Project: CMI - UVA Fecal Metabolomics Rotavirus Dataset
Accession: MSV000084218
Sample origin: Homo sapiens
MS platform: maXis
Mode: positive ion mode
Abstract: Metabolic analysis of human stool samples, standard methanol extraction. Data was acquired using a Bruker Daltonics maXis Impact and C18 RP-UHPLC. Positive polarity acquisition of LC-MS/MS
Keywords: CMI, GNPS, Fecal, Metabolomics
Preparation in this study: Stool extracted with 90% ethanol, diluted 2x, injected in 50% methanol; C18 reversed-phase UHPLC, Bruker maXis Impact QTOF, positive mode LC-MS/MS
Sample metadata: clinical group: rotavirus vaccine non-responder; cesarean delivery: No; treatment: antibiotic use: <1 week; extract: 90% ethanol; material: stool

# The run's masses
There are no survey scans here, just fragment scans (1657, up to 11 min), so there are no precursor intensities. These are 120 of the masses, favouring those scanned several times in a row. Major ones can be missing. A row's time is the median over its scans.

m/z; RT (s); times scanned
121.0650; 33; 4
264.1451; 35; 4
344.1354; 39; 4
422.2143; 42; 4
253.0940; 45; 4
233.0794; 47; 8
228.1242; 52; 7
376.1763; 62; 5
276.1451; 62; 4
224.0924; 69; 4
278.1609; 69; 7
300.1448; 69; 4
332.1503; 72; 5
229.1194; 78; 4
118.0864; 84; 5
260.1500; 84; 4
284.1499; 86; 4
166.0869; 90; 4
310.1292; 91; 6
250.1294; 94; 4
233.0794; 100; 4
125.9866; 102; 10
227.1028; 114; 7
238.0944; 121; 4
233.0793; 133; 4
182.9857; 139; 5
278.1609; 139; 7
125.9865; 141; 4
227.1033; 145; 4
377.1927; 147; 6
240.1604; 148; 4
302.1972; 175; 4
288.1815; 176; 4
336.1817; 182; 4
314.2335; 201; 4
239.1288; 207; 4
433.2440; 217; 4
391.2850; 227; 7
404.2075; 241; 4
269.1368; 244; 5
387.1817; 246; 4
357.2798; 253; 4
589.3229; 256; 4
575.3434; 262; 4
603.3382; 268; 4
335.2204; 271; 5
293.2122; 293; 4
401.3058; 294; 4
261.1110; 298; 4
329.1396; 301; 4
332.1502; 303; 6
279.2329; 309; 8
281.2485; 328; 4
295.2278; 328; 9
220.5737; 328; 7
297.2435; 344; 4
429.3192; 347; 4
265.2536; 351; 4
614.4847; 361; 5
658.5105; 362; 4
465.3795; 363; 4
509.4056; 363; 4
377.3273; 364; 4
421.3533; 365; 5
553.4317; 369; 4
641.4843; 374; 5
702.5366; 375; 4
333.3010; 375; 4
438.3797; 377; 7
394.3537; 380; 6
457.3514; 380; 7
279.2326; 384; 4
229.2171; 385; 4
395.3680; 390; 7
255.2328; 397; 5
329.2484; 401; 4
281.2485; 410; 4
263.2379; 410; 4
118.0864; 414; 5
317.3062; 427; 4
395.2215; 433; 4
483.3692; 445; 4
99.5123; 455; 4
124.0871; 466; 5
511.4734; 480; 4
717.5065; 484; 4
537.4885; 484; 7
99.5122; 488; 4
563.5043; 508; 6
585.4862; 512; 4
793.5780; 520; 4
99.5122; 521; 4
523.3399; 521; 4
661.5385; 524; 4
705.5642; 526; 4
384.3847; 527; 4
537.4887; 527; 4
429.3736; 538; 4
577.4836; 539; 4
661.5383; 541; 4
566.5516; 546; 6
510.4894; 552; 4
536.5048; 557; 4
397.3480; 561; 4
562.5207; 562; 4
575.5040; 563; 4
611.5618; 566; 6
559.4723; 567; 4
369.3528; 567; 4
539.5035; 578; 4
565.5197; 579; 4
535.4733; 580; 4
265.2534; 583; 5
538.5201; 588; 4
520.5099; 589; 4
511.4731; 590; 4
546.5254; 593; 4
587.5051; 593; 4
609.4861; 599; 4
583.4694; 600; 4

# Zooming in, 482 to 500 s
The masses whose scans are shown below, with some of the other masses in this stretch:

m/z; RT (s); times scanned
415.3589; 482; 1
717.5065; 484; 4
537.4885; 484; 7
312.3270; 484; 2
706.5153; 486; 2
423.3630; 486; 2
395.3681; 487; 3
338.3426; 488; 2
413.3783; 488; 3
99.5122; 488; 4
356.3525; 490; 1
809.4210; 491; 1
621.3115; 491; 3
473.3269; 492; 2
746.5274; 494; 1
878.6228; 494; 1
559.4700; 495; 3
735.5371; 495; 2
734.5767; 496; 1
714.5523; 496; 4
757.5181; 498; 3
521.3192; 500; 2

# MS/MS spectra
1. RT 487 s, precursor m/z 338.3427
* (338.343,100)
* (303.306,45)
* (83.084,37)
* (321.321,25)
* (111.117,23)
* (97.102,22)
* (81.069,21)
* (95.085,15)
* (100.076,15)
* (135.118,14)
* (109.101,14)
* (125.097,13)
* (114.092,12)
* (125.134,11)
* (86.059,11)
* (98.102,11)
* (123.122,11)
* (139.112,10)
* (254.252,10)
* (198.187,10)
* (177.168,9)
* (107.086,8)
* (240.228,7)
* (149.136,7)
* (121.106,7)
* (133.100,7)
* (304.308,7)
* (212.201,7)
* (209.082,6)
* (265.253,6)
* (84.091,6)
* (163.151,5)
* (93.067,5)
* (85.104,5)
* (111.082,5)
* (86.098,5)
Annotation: Mass differences fit H2O + NH3 to 303.306. Peaks explained: 303.306 C22H39+, 111.117 C8H15+, 97.102 C7H13+, 95.085 C7H11+. Likely the lipid FA 22:1 amide (C22H43NO, [M+H]+).

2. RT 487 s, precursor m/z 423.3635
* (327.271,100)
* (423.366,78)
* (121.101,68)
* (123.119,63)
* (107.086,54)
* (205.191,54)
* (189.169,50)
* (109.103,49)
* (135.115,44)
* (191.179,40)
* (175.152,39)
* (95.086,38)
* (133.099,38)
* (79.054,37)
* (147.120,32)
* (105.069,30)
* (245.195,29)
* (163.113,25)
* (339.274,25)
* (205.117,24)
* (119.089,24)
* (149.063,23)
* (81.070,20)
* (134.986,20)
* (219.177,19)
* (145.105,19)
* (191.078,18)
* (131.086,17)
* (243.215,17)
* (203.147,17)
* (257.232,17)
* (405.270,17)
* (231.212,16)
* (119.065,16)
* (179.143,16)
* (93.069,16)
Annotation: Low-mass fragments fit 131.086 C10H11+, 107.086 C8H11+, 95.086 C7H11+, 81.070 C6H9+, 79.054 C6H7+.

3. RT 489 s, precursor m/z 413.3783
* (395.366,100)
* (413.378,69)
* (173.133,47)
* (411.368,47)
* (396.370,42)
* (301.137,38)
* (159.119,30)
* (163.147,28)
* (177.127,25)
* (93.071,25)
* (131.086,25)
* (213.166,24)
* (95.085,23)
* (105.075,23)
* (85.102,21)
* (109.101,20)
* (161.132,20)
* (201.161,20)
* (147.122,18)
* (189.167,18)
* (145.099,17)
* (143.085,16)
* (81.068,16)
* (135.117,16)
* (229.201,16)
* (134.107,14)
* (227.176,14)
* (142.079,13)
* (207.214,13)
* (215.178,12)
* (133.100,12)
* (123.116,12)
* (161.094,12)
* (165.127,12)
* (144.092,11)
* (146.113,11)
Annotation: Mass differences fit H2O to 395.366. Peaks explained: 395.366 C29H47+, 177.127 C12H17O+, 173.133 C13H17+. Composition C29H49O+; not identified further.

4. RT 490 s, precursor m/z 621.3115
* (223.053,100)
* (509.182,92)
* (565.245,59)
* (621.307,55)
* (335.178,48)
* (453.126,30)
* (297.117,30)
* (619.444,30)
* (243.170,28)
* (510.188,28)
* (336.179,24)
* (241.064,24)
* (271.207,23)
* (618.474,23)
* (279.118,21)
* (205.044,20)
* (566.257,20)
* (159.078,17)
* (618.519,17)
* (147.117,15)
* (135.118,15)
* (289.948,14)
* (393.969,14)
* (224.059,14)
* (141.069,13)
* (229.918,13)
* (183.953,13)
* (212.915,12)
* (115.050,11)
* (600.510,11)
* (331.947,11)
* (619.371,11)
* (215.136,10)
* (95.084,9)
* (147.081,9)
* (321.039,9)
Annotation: Low-mass fragments fit 147.117 C11H15+, 135.118 C10H15+, 115.050 C4H7N2O2+.

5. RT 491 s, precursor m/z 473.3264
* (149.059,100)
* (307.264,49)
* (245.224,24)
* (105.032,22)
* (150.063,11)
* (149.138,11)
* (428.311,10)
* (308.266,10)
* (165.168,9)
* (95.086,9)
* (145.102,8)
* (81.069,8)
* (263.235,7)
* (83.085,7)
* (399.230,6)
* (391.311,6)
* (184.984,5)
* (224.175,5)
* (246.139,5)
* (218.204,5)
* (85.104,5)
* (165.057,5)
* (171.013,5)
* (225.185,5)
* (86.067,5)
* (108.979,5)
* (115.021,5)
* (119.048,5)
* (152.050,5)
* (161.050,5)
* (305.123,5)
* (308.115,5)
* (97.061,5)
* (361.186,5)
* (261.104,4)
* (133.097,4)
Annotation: Tentative composition C29H45O5+. This scan alone may not settle the call.

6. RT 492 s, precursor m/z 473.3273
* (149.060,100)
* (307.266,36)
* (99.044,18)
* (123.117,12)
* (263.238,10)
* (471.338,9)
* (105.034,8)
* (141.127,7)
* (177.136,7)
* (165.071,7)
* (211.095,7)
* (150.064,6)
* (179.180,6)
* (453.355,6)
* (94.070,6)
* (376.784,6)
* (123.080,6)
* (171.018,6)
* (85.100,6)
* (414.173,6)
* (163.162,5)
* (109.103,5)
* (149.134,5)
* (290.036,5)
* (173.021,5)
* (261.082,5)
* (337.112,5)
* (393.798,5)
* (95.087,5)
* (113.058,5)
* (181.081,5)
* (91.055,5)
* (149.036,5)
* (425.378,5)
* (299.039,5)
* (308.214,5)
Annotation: Fragments: 149.060 C9H9O2+, 99.044 C5H7O2+. Tentative composition C29H45O5+. (p = 0.83)

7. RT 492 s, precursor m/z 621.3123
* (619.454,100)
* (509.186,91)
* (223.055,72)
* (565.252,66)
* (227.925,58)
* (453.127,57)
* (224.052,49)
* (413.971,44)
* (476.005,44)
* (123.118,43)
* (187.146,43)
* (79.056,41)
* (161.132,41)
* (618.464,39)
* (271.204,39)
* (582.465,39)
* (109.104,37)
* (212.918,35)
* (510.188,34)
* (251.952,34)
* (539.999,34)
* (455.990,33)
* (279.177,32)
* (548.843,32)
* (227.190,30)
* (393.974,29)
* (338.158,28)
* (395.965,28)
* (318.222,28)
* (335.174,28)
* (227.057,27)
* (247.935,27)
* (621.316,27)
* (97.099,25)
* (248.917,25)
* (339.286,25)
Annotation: Composition C33H51O7P2+; not identified further. This scan alone may not settle the call.

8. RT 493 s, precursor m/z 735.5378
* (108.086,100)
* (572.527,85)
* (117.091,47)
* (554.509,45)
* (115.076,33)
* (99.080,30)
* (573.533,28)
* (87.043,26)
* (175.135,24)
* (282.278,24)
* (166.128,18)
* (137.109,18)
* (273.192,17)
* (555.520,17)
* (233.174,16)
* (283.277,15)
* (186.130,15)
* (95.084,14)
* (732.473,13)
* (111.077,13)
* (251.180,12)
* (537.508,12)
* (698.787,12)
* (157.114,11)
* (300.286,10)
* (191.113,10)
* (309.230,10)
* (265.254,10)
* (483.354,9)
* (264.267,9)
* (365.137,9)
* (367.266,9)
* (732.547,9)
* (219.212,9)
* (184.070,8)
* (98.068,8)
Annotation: Low-mass fragments fit 117.091 C6H13O2+, 115.076 C6H11O2+.

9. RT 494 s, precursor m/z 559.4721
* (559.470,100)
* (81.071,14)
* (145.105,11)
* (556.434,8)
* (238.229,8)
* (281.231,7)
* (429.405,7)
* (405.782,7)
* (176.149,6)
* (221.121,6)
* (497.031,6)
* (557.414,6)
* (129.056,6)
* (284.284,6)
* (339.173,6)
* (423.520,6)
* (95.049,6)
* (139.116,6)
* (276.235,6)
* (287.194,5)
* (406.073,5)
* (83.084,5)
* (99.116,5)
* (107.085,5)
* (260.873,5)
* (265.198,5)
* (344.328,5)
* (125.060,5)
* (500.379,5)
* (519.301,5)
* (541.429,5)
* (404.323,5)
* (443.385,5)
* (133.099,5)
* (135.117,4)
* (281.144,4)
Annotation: Composition C34H64NaO4+; not identified further. This ion alone may not settle the call.

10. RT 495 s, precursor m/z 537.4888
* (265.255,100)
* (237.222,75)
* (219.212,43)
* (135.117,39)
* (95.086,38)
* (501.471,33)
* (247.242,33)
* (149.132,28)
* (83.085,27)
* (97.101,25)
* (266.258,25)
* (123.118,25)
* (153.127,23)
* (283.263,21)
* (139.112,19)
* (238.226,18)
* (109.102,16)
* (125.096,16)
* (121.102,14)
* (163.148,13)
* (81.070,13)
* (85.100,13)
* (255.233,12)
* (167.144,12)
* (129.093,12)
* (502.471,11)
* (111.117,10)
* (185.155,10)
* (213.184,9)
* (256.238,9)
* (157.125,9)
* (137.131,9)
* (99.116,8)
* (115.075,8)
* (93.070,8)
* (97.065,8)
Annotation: Composition C34H65O4+; not identified further. (p = 1.00) Class: Fatty Acyls.

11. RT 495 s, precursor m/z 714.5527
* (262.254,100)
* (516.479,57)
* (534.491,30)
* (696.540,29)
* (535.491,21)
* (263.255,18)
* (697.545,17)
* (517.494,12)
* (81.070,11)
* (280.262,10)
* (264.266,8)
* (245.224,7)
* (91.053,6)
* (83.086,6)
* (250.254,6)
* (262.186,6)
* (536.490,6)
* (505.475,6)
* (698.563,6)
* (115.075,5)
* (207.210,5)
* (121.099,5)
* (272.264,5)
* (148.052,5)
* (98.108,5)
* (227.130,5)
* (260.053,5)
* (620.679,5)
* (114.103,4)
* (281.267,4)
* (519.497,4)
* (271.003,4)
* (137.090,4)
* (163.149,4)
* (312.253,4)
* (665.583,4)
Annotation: Mass differences fit H2O to 696.540. A weak lead: HexCer 34:2;O3, C40H75NO9, [M+H]+. (p = 0.57)

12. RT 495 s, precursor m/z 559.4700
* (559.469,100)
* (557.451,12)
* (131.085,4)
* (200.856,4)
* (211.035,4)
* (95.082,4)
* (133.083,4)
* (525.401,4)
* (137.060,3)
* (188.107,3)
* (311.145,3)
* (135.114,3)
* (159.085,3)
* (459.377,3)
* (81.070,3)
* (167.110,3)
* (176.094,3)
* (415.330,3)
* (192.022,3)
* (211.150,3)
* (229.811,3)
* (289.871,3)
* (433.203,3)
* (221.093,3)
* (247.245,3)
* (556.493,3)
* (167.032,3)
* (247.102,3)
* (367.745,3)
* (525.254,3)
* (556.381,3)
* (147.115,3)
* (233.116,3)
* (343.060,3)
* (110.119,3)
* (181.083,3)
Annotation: Tentative composition C34H64NaO4+. This ion alone may not settle the call.

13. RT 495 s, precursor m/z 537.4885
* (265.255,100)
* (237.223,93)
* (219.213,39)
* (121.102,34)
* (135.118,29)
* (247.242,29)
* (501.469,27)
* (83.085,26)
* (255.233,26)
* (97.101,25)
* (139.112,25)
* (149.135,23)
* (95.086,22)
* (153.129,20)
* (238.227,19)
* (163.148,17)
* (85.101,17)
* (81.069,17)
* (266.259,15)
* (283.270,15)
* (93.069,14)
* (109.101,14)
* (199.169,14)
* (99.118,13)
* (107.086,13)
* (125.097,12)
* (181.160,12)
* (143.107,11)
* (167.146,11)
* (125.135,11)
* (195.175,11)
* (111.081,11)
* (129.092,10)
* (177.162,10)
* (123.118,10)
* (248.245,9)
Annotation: Composition C34H65O4+; not identified further. This scan alone may not settle the call.

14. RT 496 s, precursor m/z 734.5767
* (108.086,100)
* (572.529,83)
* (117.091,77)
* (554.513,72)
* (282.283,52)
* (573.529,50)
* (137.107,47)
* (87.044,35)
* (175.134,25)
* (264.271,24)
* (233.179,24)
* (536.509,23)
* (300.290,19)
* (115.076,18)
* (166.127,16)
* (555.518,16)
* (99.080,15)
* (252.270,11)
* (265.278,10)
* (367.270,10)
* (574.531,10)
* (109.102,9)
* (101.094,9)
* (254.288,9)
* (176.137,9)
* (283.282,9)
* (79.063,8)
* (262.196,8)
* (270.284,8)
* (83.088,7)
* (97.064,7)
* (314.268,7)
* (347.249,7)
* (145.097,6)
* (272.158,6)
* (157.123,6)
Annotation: Mass differences fit C6H12O6 to 554.513. Tentative composition C40H80NO10+. This scan alone may not settle the call.

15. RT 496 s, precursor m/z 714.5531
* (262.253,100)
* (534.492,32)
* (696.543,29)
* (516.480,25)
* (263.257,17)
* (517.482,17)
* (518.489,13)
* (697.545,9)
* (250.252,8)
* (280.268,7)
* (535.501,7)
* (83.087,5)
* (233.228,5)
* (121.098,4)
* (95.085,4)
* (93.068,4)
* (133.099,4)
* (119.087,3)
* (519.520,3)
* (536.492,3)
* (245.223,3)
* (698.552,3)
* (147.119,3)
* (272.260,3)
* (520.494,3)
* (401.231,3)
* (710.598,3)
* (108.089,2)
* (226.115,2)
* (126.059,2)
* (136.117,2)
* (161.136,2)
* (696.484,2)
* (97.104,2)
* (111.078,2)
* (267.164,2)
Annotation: Mass differences fit H2O to 696.543. Ion C40H76NO9+, likely [M+H]+ of C40H75NO9; structure open. (p = 0.90) Class: Sphingolipids. This scan alone may not settle the call.

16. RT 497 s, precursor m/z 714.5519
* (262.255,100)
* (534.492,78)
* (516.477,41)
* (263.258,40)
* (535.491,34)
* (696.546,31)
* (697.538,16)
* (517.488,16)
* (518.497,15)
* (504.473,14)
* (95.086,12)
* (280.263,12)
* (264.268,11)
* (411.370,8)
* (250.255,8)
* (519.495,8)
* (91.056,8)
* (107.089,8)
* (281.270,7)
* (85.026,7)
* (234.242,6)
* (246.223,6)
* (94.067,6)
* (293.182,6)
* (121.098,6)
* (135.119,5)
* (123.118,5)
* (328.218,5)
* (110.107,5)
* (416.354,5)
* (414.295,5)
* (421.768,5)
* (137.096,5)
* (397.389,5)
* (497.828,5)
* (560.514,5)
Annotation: Fragments: 519.495 C38H63+, 516.477 C34H62NO2+, 280.263 C18H34NO+, 262.255 C18H32N+, 250.255 C17H32N+, 95.086 C7H11+. A weak lead: HexCer 34:2;O3, C40H75NO9, [M+H]+.

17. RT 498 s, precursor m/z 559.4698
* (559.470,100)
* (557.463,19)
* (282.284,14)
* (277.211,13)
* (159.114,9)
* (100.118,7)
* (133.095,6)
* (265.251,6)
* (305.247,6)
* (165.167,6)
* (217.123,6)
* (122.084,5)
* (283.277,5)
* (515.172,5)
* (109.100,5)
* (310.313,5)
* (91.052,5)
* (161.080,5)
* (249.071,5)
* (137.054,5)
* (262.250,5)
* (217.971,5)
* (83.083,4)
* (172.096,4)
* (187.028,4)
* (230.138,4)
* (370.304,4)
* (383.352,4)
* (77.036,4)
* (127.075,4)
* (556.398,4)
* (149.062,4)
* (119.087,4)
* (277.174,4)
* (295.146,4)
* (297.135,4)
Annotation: Composition C34H64NaO4+; not identified further. This ion alone may not settle the call.

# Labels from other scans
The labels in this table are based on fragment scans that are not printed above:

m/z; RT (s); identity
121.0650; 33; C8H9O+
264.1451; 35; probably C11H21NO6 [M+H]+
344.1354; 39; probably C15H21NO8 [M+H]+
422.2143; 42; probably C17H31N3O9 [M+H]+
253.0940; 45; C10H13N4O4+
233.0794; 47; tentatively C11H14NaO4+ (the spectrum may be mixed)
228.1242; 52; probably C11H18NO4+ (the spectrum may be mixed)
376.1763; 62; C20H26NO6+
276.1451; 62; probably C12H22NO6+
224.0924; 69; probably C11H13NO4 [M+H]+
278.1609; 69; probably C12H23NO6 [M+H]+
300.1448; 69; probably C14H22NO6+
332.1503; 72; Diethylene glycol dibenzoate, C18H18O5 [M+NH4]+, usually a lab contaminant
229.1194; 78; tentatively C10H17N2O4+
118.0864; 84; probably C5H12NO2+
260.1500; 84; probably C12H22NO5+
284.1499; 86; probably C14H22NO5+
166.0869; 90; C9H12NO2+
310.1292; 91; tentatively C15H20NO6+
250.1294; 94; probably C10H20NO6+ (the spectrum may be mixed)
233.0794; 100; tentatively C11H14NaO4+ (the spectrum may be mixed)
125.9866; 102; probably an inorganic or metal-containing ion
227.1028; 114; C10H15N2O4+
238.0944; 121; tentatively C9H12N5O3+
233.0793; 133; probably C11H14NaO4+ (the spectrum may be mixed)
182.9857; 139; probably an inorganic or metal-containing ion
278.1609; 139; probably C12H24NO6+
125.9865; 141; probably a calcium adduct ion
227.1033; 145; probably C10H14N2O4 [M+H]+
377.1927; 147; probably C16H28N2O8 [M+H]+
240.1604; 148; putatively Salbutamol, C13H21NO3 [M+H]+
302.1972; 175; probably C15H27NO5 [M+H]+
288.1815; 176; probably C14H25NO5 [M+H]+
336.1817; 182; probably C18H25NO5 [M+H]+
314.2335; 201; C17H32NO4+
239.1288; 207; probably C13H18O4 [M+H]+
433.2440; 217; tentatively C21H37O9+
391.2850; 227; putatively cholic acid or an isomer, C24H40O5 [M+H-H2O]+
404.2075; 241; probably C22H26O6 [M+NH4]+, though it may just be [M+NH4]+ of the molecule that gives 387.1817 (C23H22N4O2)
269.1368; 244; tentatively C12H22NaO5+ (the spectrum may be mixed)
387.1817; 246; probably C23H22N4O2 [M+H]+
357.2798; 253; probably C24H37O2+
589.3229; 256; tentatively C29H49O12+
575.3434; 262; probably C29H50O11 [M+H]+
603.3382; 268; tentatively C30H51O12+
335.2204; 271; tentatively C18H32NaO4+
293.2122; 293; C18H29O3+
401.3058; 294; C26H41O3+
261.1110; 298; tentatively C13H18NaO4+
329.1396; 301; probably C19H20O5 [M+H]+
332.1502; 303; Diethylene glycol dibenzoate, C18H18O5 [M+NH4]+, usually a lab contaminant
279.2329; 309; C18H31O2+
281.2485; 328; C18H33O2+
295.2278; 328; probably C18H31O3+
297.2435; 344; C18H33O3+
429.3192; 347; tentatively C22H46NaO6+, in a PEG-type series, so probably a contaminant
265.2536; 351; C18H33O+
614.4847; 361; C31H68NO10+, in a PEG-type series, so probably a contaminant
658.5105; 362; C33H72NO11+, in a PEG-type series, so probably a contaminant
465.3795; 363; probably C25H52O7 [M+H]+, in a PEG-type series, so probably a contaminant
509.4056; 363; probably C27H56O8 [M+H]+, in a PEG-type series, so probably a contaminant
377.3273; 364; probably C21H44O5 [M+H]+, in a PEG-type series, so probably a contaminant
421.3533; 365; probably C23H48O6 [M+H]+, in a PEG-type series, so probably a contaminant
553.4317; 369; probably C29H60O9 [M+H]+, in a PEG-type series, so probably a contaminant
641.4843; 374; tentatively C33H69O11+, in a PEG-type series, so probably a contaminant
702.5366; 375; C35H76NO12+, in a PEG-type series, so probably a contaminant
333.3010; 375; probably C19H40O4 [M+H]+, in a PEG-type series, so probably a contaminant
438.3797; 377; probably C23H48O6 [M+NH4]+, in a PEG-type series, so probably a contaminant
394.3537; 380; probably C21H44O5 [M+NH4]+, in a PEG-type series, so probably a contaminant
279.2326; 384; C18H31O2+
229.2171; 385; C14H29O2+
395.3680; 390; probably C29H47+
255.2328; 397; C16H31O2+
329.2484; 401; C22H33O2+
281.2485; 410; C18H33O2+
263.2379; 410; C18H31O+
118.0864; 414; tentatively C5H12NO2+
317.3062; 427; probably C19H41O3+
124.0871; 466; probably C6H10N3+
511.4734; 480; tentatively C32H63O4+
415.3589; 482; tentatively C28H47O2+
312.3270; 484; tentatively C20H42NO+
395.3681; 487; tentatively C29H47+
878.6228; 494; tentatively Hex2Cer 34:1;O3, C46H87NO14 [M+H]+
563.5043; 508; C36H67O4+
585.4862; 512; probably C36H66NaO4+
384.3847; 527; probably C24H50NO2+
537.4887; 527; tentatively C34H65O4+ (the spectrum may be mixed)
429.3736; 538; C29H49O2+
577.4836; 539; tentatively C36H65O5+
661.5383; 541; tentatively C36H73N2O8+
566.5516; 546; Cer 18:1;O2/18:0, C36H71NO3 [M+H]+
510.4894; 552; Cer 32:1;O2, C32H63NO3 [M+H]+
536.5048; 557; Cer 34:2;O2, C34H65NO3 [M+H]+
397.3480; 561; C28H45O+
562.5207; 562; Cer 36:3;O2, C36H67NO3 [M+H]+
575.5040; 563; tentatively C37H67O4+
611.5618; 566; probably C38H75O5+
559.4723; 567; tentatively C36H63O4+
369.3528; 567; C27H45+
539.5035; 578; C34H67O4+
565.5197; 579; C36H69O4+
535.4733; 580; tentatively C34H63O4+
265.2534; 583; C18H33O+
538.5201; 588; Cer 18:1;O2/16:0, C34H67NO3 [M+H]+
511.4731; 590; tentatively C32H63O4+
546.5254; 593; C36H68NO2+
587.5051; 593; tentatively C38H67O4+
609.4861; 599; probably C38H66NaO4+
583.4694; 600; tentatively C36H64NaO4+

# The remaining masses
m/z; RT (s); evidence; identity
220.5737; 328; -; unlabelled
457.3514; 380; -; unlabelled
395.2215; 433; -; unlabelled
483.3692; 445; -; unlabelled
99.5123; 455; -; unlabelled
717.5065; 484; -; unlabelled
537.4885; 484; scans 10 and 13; C34H65O4+
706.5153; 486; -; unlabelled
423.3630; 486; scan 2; unlabelled
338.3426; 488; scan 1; likely FA 22:1 amide, C22H43NO [M+H]+, usually a lab contaminant
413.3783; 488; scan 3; probably C29H49O+
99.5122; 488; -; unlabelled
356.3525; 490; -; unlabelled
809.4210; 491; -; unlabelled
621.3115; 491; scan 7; probably C33H51O7P2+
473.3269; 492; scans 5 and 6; tentatively C29H45O5+
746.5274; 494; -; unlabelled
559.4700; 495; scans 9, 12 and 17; probably C34H64NaO4+
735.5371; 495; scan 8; unlabelled
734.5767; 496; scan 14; tentatively C40H80NO10+
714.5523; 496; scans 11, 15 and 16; tentatively HexCer 34:2;O3, C40H75NO9 [M+H]+
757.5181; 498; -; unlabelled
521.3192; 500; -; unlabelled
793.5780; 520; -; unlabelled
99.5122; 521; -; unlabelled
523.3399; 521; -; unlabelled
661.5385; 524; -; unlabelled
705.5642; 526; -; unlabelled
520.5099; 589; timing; probably [M+H-H2O]+ of the molecule that gives 538.5201 (Cer 18:1;O2/16:0)

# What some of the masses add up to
- At 588 s, 2 masses probably come from one molecule, Cer 18:1;O2/16:0 (C34H67NO3): 538.5201 [M+H]+ and 520.5099 [M+H-H2O]+.